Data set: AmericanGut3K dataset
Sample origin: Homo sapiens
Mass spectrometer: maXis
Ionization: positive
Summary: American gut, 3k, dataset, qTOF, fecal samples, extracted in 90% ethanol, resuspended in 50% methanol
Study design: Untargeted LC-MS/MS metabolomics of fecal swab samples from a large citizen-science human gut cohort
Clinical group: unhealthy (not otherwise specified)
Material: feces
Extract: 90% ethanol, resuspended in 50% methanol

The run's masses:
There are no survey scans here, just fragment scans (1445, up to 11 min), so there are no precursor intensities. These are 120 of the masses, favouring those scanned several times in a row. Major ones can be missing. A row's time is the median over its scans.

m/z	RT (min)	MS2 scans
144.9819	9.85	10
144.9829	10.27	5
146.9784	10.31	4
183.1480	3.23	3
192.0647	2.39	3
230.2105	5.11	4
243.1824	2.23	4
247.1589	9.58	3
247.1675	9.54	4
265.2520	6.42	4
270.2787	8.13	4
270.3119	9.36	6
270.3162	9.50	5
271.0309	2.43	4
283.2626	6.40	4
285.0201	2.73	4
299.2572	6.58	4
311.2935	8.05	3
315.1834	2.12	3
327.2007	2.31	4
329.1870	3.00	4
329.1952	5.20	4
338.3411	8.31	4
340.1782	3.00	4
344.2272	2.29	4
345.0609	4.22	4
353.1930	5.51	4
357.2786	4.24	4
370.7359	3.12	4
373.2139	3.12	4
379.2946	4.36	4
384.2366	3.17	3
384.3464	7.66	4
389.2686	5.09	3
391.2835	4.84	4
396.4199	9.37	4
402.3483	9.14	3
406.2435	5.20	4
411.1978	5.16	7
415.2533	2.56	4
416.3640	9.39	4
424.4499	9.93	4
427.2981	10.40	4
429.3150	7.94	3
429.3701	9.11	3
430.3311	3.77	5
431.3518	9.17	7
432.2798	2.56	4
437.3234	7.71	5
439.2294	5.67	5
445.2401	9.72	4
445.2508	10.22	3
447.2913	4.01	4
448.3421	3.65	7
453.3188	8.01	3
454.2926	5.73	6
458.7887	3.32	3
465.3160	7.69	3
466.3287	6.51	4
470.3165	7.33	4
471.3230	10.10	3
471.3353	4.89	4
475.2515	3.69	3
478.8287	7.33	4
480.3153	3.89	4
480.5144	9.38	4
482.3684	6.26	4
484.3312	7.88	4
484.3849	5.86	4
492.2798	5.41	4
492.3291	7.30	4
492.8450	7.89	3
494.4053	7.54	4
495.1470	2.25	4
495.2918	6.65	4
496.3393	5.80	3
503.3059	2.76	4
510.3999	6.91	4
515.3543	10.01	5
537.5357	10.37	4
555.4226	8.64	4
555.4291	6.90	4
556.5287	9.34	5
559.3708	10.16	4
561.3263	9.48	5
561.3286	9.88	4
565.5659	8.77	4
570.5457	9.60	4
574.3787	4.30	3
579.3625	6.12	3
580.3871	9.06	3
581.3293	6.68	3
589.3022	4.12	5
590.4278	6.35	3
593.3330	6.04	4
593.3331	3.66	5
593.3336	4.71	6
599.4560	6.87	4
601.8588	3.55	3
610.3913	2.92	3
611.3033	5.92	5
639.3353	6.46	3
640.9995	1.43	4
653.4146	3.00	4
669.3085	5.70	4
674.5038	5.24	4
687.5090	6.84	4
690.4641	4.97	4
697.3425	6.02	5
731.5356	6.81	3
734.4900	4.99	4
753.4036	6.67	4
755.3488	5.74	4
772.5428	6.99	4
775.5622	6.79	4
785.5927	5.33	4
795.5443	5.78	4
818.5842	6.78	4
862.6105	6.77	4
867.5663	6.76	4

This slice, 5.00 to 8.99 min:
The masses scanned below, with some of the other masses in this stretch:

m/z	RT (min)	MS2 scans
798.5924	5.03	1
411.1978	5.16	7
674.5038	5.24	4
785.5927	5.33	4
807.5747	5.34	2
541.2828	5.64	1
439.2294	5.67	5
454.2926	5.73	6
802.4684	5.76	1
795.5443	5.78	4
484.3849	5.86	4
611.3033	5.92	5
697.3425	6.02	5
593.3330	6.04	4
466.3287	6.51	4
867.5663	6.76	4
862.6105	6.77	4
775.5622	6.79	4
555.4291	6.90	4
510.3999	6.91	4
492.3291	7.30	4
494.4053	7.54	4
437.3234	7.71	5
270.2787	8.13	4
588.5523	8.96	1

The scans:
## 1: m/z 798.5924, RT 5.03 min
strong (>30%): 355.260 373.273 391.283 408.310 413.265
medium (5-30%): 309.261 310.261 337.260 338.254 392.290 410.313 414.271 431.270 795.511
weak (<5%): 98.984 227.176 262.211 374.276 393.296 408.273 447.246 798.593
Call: Tentative composition C48H80NO8+. This ion alone may not settle the call. (p = 0.56)

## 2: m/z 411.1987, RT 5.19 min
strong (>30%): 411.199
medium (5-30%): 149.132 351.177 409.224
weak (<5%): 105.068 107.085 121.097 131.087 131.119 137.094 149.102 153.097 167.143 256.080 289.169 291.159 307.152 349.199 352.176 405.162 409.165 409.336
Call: Peaks explained: 351.177 C17H28NaO6+, 149.132 C11H17+. Likely formula C19H32O8 ([M+Na]+, ion C19H32NaO8+). (p = 0.92) Likely class: Carboxylic acids and derivatives.

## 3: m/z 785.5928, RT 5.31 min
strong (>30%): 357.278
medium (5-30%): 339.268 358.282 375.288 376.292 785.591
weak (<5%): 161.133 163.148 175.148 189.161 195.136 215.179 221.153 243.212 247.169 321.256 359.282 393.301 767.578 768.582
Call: Ion formula C48H81O8+; adduct and structure open. (p = 1.00) Likely class: Steroids and steroid derivatives.

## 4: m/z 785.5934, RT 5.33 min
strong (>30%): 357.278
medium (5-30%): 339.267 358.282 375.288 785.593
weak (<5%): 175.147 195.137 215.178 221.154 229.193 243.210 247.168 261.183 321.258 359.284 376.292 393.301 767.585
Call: Fragment formulas: 375.288 C24H39O3+, 357.278 C24H37O2+, 339.267 C24H35O+. Ion formula C48H81O8+; adduct and structure open. (p = 1.00)

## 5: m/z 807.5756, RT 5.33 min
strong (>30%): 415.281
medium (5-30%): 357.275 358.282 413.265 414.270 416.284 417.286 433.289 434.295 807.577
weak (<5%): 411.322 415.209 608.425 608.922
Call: Ion formula C48H80NaO8+; adduct and structure open. (p = 1.00)

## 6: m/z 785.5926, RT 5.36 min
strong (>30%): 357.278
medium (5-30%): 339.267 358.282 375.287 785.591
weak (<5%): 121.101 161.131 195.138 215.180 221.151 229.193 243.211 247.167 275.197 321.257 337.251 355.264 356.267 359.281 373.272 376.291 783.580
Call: Fragments: 375.287 C24H39O3+, 357.278 C24H37O2+, 339.267 C24H35O+. Ion formula C48H81O8+; adduct and structure open. (p = 1.00)

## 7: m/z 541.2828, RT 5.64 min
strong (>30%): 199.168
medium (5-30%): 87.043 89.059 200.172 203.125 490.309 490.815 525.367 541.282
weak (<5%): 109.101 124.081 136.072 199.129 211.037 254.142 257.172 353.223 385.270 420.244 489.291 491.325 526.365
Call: Fragments with one fitting formula: 89.059 C4H9O2+, 87.043 C4H7O2+. No confident formula. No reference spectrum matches.

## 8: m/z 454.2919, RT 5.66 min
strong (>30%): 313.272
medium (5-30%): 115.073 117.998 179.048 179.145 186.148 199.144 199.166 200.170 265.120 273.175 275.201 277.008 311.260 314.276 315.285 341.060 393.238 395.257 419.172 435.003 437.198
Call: Assigned product ions: 393.238 C19H38O6P+, 313.272 C19H37O3+, 275.201 C18H27O2+, 186.148 C10H20NO2+. Fragments are those of a lysophosphatidylethanolamine. Mass fits LPE 16:0, C21H44NO7P, as [M+H]+.

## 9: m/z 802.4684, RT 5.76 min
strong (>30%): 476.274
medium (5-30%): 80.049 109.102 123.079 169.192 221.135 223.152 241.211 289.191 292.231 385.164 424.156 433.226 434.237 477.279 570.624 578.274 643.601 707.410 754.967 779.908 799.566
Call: Fragments with one fitting formula: 109.102 C8H13+, 80.049 C5H6N+. No confident formula. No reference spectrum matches.

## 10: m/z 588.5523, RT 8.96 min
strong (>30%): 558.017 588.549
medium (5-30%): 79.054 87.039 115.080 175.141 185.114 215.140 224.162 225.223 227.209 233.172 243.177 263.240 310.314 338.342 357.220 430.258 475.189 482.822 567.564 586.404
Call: Fragments with one fitting formula: 79.054 C6H7+. No confident formula. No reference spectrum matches.

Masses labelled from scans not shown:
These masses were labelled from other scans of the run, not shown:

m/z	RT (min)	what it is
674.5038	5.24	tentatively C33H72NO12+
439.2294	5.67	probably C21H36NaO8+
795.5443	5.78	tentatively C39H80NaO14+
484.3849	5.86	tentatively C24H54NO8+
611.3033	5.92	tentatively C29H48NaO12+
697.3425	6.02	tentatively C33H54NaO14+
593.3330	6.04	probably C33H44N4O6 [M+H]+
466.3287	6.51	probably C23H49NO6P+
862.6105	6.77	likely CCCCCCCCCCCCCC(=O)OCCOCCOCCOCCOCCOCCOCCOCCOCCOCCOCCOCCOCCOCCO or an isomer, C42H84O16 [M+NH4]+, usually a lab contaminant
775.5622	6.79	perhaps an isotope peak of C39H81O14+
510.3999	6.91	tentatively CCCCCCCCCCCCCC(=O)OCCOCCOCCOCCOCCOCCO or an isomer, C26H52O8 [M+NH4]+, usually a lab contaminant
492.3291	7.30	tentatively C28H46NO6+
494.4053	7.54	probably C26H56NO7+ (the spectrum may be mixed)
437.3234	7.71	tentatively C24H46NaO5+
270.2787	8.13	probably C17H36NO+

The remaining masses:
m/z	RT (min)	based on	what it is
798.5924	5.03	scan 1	tentatively C48H80NO8+
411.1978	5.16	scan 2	probably C19H32O8 [M+Na]+
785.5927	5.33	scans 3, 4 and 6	C48H81O8+
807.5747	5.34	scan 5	C48H80NaO8+
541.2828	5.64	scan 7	unknown
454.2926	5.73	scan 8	LPE 16:0, C21H44NO7P [M+H]+
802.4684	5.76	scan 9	unknown
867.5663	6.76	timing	probably [M+Na]+ of the molecule that gives 862.6105 (C42H84O16), usually a lab contaminant
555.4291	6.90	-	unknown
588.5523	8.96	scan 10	unknown

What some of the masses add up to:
- At 6.77 min, 2 masses probably come from one molecule, likely CCCCCCCCCCCCCC(=O)OCCOCCOCCOCCOCCOCCOCCOCCOCCOCCOCCOCCOCCOCCO or an isomer (C42H84O16), usually a lab contaminant: 862.6105 [M+NH4]+ and 867.5663 [M+Na]+.